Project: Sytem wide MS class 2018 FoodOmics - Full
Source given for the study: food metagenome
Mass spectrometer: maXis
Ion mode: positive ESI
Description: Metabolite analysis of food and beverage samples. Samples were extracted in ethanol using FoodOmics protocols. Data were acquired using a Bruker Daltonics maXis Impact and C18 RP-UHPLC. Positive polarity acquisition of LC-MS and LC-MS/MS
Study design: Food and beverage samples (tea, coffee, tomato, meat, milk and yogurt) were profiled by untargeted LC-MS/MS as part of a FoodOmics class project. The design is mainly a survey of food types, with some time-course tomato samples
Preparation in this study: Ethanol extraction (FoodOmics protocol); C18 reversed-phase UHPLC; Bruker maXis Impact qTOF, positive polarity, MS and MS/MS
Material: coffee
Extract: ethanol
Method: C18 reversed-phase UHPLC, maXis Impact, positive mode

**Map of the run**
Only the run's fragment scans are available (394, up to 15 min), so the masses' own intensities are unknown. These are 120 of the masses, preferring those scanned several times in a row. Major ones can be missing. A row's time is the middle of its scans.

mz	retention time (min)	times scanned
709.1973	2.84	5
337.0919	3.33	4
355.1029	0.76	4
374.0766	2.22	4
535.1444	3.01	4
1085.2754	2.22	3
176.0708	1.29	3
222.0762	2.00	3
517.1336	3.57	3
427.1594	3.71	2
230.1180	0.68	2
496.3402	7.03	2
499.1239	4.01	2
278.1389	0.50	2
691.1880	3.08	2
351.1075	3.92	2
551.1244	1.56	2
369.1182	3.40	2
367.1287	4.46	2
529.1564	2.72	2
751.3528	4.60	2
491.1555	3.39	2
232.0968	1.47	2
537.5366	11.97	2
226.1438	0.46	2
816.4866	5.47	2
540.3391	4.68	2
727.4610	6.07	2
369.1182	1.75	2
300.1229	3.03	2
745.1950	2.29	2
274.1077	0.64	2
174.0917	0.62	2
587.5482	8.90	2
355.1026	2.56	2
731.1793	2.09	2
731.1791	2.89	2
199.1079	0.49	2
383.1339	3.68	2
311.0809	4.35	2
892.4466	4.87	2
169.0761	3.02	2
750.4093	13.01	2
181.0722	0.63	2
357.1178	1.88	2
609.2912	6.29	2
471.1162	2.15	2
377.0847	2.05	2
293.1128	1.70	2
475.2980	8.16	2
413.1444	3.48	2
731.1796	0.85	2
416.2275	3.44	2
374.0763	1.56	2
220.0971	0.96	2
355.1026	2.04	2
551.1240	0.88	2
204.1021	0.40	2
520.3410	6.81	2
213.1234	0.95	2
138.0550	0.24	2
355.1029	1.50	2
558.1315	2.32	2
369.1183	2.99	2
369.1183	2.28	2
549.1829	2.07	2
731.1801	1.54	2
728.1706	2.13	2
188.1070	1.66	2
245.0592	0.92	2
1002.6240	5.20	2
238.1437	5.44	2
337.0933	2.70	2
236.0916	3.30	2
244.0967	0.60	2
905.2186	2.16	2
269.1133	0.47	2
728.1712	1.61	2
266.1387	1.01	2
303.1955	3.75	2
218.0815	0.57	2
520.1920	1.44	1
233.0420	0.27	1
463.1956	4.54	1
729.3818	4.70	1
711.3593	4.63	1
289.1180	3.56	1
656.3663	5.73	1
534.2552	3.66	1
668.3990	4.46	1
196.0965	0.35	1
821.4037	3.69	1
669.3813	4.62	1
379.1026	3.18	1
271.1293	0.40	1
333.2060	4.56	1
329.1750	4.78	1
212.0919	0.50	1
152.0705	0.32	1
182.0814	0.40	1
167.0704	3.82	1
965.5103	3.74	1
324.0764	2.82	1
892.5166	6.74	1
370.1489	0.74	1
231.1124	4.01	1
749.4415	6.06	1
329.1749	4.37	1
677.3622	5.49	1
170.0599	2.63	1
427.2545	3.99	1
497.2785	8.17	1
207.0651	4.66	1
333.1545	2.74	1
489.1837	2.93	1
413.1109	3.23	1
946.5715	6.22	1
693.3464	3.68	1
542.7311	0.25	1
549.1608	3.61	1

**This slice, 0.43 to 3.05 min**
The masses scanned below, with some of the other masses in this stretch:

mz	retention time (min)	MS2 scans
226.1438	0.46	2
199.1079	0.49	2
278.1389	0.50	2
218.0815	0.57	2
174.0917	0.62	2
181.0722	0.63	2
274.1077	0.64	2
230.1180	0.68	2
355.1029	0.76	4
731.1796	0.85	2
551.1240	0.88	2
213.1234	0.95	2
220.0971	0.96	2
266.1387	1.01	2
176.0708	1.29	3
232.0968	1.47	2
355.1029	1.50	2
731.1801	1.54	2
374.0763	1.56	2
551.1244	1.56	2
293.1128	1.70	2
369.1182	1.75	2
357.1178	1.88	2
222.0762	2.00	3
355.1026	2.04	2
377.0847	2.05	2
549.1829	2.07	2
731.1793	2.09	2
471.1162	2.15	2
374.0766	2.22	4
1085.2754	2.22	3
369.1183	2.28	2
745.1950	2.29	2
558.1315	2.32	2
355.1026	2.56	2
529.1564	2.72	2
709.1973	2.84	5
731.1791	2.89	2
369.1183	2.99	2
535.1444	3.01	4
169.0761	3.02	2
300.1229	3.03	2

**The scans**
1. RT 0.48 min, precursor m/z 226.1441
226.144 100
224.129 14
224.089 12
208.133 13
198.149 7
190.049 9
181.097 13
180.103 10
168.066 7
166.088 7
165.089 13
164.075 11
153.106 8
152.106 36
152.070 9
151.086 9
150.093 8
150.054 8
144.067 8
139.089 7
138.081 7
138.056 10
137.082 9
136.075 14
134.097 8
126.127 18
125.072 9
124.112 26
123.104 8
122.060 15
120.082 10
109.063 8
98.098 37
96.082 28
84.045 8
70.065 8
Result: Best ion formula, uncertain: C12H20NO3+. This scan alone may not settle the call.

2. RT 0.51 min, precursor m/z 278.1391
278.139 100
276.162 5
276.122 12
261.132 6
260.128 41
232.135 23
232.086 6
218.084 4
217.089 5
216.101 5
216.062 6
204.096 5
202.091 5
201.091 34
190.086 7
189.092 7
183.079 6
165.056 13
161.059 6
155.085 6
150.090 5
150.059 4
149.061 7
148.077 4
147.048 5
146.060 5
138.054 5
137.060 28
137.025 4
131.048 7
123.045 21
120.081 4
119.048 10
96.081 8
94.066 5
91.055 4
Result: Ion C15H20NO4+, likely [M+H]+ of C15H19NO4; structure open.
Peak formulas, by exact mass: 94.066 C6H8N+; 96.081 C6H10N+; 119.048 C8H7O+; 120.081 C8H10N+; 123.045 C7H7O2+; 137.060 C8H9O2+; 138.054 C7H8NO2+; 146.060 C9H8NO+; 149.061 C9H9O2+; 155.085 C12H11+; 161.059 C10H9O2+; 165.056 C9H9O3+; 189.092 C12H13O2+ loss of C3H7NO2; 190.086 C11H12NO2+ loss of C4H8O2; 201.091 C13H13O2+ loss of C2H7NO2; 260.128 C15H18NO3+ loss of H2O; 278.139 precursor

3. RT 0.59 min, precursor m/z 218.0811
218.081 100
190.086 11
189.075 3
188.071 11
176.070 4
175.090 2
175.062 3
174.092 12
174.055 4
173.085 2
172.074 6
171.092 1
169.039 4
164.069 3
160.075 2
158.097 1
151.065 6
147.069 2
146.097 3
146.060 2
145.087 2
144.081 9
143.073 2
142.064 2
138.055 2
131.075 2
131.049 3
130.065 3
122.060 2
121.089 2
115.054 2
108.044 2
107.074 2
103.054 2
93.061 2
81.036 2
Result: Ion C12H12NO3+, likely [M+H]+ of C12H11NO3; structure open.
Peak formulas, by exact mass: 103.054 C8H7+; 107.074 C7H9N+•; 108.044 C6H6NO+; 115.054 C9H7+; 122.060 C7H8NO+ loss of C5H4O2; 130.065 C9H8N+ loss of C3H4O3; 131.049 C9H7O+ loss of C3H5NO2; 138.055 C7H8NO2+ loss of C5H4O; 142.064 C10H8N+ loss of C2H4O3; 143.073 C10H9N+•; 144.081 C10H10N+ loss of C2H2O3; 146.060 C9H8NO+ loss of C3H4O2; 146.097 C10H12N+ loss of C2O3; 147.069 C9H9NO+•; 174.055 C10H8NO2+ loss of C2H4O; 174.092 C11H12NO+ loss of CO2; 175.062 C10H9NO2+•; 176.070 C10H10NO2+ loss of C2H2O; 188.071 C11H10NO2+ loss of CH2O; 190.086 C11H12NO2+ loss of CO; 218.081 precursor

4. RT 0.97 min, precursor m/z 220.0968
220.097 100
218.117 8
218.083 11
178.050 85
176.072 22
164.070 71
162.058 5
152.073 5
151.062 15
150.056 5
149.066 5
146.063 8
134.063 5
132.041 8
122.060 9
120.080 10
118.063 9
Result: Best ion formula, uncertain: C12H14NO3+. The call may need more than this one scan.
Peak formulas, by exact mass: 122.060 C7H8NO+ loss of C5H6O2; 150.056 C8H8NO2+ loss of C4H6O; 151.062 C8H9NO2+•; 164.070 C9H10NO2+ loss of C3H4O; 176.072 C10H10NO2+ loss of C2H4O; 178.050 C9H8NO3+ loss of C3H6; 220.097 precursor

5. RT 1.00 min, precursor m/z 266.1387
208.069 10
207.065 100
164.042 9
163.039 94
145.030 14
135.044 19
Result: Tentatively Caffeoylcholine, C[N+](C)(C)CCOC(=O)C=Cc1ccc(O)c(O)c1 (C14H20NO4, [M]+). Class: Cinnamic acids and derivatives.
Peak formulas, by exact mass: 135.044 C8H7O2+; 207.065 C11H11O4+ loss of C3H9N
Candidates for C14H20NO4 [M]+, with the chance of each: Caffeoylcholine, C[N+](C)(C)CCOC(=O)C=Cc1ccc(O)c(O)c1, p=0.69; other, p=0.31

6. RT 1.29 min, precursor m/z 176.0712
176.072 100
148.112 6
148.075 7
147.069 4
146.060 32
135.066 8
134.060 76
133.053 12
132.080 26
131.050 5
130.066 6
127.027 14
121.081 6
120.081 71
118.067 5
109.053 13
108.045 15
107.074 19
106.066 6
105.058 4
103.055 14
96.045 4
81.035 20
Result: Ion C10H10NO2+, likely [M+H]+ of C10H9NO2; structure open.
Peak formulas, by exact mass: 96.045 C5H6NO+ loss of C5H4O; 103.055 C8H7+ loss of C2H3NO2; 106.066 C7H8N+ loss of C3H2O2; 107.074 C7H9N+•; 108.045 C6H6NO+ loss of C4H4O; 109.053 C6H7NO+•; 120.081 C8H10N+ loss of C2O2; 130.066 C9H8N+ loss of CH2O2; 131.050 C9H7O+ loss of CH3NO; 132.080 C9H10N+ loss of CO2; 133.053 C8H7NO+•; 134.060 C8H8NO+ loss of C2H2O; 146.060 C9H8NO+ loss of CH2O; 148.075 C9H10NO+ loss of CO; 176.072 precursor

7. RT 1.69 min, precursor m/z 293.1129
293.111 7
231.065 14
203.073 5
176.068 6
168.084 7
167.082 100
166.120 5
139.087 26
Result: Low-mass fragments fit 167.082 C8H11N2O2+. Formula candidates: C14H17N2O5+, score 0.23.

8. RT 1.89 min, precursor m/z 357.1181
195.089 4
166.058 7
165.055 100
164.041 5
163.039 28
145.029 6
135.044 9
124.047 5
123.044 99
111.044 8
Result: [M+H]+ of C16H20O9; a weak lead is O=C(CCc1ccc(O)c(O)c1)OC1CC(O)(C(=O)O)CC(O)C1O or something close to it. Class: Organooxygen compounds.
Peak formulas, by exact mass: 111.044 C6H7O2+; 123.044 C7H7O2+; 135.044 C8H7O2+; 145.029 C9H5O2+; 165.055 C9H9O3+
Candidates for C16H20O9 [M+H]+, with the chance of each: O=C(CCc1ccc(O)c(O)c1)OC1CC(O)(C(=O)O)CC(O)C1O, p=0.36; O=C(CCc1ccc(O)c(O)c1)OC1C(O)CC(O)(C(=O)O)CC1O (in silico), p=0.03; other, p=0.61

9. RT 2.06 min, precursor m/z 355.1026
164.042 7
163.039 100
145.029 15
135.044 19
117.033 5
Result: Neutral formula C16H18O9 ([M+H]+); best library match Chlorogenic Acid, SMILES c1cc(O)c(O)cc1C=CC(=O)OC1CC(O)(C(=O)O)CC(O)C1O. The isomer Cryptochlorogenic acid (O=C(C=Cc1ccc(O)c(O)c1)OC1C(O)CC(O)(C(=O)O)CC1O) fits about as well. Compound class: Organic oxygen compounds > Organooxygen compounds.
Peak formulas, by exact mass: 117.033 C8H5O+; 135.044 C8H7O2+; 145.029 C9H5O2+

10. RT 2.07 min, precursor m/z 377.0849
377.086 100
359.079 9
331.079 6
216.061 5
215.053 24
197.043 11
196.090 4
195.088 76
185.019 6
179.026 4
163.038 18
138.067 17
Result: Elutes with scan 9, and together they fit one molecule, C16H18O9, as [M+H]+ there and [M+Na]+ here. The ion is then C16H18NaO9+.

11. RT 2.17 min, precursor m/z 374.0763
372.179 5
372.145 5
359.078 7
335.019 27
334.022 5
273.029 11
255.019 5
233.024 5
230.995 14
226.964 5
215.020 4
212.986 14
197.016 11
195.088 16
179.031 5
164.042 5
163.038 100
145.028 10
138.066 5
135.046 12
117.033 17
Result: Low-mass fragments fit 138.066 C6H8N3O+. Formula candidates: C12H16N5O7S+, score 0.25.

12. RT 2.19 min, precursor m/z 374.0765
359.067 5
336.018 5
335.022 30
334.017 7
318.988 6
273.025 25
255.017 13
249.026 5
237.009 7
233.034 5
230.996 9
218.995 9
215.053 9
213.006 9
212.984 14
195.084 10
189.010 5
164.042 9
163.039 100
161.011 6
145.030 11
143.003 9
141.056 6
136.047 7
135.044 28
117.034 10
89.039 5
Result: Low-mass fragments fit 89.039 C7H5+.

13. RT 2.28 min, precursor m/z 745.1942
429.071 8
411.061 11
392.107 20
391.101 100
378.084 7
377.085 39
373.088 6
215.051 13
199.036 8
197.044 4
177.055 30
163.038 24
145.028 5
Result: Ion C33H38NaO18+, likely [M+Na]+ of C33H38O18; structure open. Class: Organooxygen compounds.
Peak formulas, by exact mass: 145.028 C9H5O2+; 177.055 C10H9O3+; 197.044 C9H9O5+; 199.036 C10H8NaO3+; 377.085 C16H18NaO9+; 391.101 C17H20NaO9+; 411.061 C10H19O17+

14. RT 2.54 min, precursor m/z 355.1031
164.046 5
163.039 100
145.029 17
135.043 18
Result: [M+H]+ of C16H18O9, probably Chlorogenic Acid, O=C(C=Cc1ccc(O)c(O)c1)OC1CC(O)(C(=O)O)CC(O)C1O. Class: Cinnamic acids and derivatives.
Peak formulas, by exact mass: 145.029 C9H5O2+
Candidates for C16H18O9 [M+H]+, with the chance of each: Chlorogenic Acid, O=C(C=Cc1ccc(O)c(O)c1)OC1CC(O)(C(=O)O)CC(O)C1O, p=0.87; Cryptochlorogenic acid, O=C(C=Cc1ccc(O)c(O)c1)OC1C(O)CC(O)(C(=O)O)CC1O, p=0.04; other, p=0.09

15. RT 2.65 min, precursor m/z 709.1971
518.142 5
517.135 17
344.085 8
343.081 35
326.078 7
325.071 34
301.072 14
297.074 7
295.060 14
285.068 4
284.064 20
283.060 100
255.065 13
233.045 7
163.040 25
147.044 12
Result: Ion C32H37O18+, likely [M+H]+ of C32H36O18; structure open.
Peak formulas, by exact mass: 147.044 C9H7O2+; 233.045 C12H9O5+; 255.065 C15H11O4+; 283.060 C16H11O5+; 295.060 C17H11O5+; 325.071 C18H13O6+; 343.081 C18H15O7+; 517.135 C25H25O12+

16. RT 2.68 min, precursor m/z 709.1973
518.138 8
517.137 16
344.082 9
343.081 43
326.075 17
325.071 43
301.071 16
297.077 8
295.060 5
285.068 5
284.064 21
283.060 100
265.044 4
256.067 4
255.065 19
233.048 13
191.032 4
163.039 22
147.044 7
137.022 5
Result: Ion C32H37O18+, likely [M+H]+ of C32H36O18; structure open.
Peak formulas, by exact mass: 137.022 C7H5O3+; 147.044 C9H7O2+; 255.065 C15H11O4+; 283.060 C16H11O5+; 295.060 C17H11O5+; 301.071 C16H13O6+; 325.071 C18H13O6+; 343.081 C18H15O7+

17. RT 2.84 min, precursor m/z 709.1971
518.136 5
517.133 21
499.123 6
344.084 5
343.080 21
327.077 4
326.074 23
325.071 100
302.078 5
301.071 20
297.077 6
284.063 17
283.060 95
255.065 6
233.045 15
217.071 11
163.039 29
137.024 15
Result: Ion C32H37O18+, likely [M+H]+ of C32H36O18; structure open.
Peak formulas, by exact mass: 137.024 C7H5O3+; 217.071 C9H13O6+; 233.045 C12H9O5+; 255.065 C15H11O4+; 283.060 C16H11O5+; 301.071 C16H13O6+; 325.071 C18H13O6+; 499.123 C25H23O11+; 517.133 C25H25O12+

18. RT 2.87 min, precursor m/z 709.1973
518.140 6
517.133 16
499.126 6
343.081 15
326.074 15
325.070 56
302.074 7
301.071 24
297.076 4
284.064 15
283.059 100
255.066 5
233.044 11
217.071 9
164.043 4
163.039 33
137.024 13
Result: Ion C32H37O18+, likely [M+H]+ of C32H36O18; structure open.
Peak formulas, by exact mass: 137.024 C7H5O3+; 217.071 C9H13O6+; 233.044 C12H9O5+; 255.066 C15H11O4+; 297.076 C17H13O5+; 301.071 C16H13O6+; 325.070 C18H13O6+; 343.081 C18H15O7+; 499.126 C25H23O11+; 517.133 C25H25O12+

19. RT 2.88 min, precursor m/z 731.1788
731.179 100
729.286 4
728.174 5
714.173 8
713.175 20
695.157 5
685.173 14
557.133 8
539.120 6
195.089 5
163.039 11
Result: This mass peaks at the same time as that of scan 15, and together they fit one molecule, C32H36O18, as [M+H]+ there and [M+Na]+ here. The ion is then C32H36NaO18+.

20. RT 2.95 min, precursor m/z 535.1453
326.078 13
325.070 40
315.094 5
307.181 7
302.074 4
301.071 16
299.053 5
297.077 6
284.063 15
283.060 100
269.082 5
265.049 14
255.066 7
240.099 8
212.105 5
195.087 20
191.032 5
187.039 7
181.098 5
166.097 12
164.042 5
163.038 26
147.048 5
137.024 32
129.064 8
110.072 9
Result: Best ion formula, uncertain: C25H27O13+.
Peak formulas, by exact mass: 137.024 C7H5O3+; 187.039 C11H7O3+; 195.087 C7H15O6+; 255.066 C15H11O4+; 265.049 C16H9O4+; 283.060 C16H11O5+; 297.077 C17H13O5+; 301.071 C16H13O6+; 315.094 C10H19O11+; 325.070 C18H13O6+; 326.078 C18H14O6+•

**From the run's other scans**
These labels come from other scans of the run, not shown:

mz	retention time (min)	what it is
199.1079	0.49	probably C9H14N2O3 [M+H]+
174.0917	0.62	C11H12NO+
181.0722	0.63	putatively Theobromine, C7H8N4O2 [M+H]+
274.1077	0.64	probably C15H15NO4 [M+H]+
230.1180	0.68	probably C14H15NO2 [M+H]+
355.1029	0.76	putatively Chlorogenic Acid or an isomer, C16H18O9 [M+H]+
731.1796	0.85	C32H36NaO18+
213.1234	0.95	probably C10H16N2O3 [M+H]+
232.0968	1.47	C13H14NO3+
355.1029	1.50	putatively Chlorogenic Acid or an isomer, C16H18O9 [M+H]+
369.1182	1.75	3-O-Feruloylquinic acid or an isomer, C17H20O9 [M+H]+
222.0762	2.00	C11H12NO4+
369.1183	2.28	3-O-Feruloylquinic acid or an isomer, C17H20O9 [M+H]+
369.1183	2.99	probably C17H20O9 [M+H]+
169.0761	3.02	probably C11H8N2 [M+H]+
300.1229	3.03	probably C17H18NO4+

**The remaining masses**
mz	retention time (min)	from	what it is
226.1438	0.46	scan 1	tentatively C12H20NO3+
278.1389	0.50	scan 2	probably C15H19NO4 [M+H]+
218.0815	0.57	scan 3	probably C12H11NO3 [M+H]+
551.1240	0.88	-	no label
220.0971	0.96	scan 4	tentatively C12H14NO3+
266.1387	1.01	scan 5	tentatively Caffeoylcholine, C14H20NO4 [M]+
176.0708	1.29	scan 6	probably C10H9NO2 [M+H]+
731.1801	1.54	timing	probably [2M+Na]+ of the molecule that gives 355.1029 (putatively Chlorogenic Acid or an isomer)
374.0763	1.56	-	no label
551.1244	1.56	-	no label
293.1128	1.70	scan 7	no label
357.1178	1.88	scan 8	tentatively O=C(CCc1ccc(O)c(O)c1)OC1CC(O)(C(=O)O)CC(O)C1O or an isomer, C16H20O9 [M+H]+
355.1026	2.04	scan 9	putatively Chlorogenic Acid or an isomer, C16H18O9 [M+H]+
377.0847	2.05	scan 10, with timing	probably [M+Na]+ of the molecule that gives 355.1026 (putatively Chlorogenic Acid or an isomer)
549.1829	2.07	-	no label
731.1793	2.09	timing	probably [2M+Na]+ of the molecule that gives 355.1026 (putatively Chlorogenic Acid or an isomer)
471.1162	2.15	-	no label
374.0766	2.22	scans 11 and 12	no label
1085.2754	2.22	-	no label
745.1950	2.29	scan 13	probably C33H38O18 [M+Na]+
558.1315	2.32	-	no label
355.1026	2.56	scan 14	likely Chlorogenic Acid, C16H18O9 [M+H]+
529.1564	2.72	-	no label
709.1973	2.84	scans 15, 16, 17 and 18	probably C32H36O18 [M+H]+
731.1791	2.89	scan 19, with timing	probably [M+Na]+ of the molecule that gives 709.1973 (C32H36O18)
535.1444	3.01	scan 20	tentatively C25H27O13+

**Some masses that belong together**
- At 1.50 min, 2 masses probably come from one molecule, putatively Chlorogenic Acid or an isomer (C16H18O9): 355.1029 [M+H]+ and 731.1801 [2M+Na]+.
- At 2.04 min, 3 masses probably come from one molecule, putatively Chlorogenic Acid or an isomer (C16H18O9): 355.1026 [M+H]+, 377.0847 [M+Na]+ and 731.1793 [2M+Na]+.
- At 2.84 min, 2 masses probably come from one molecule, C32H36O18: 709.1973 [M+H]+ and 731.1791 [M+Na]+.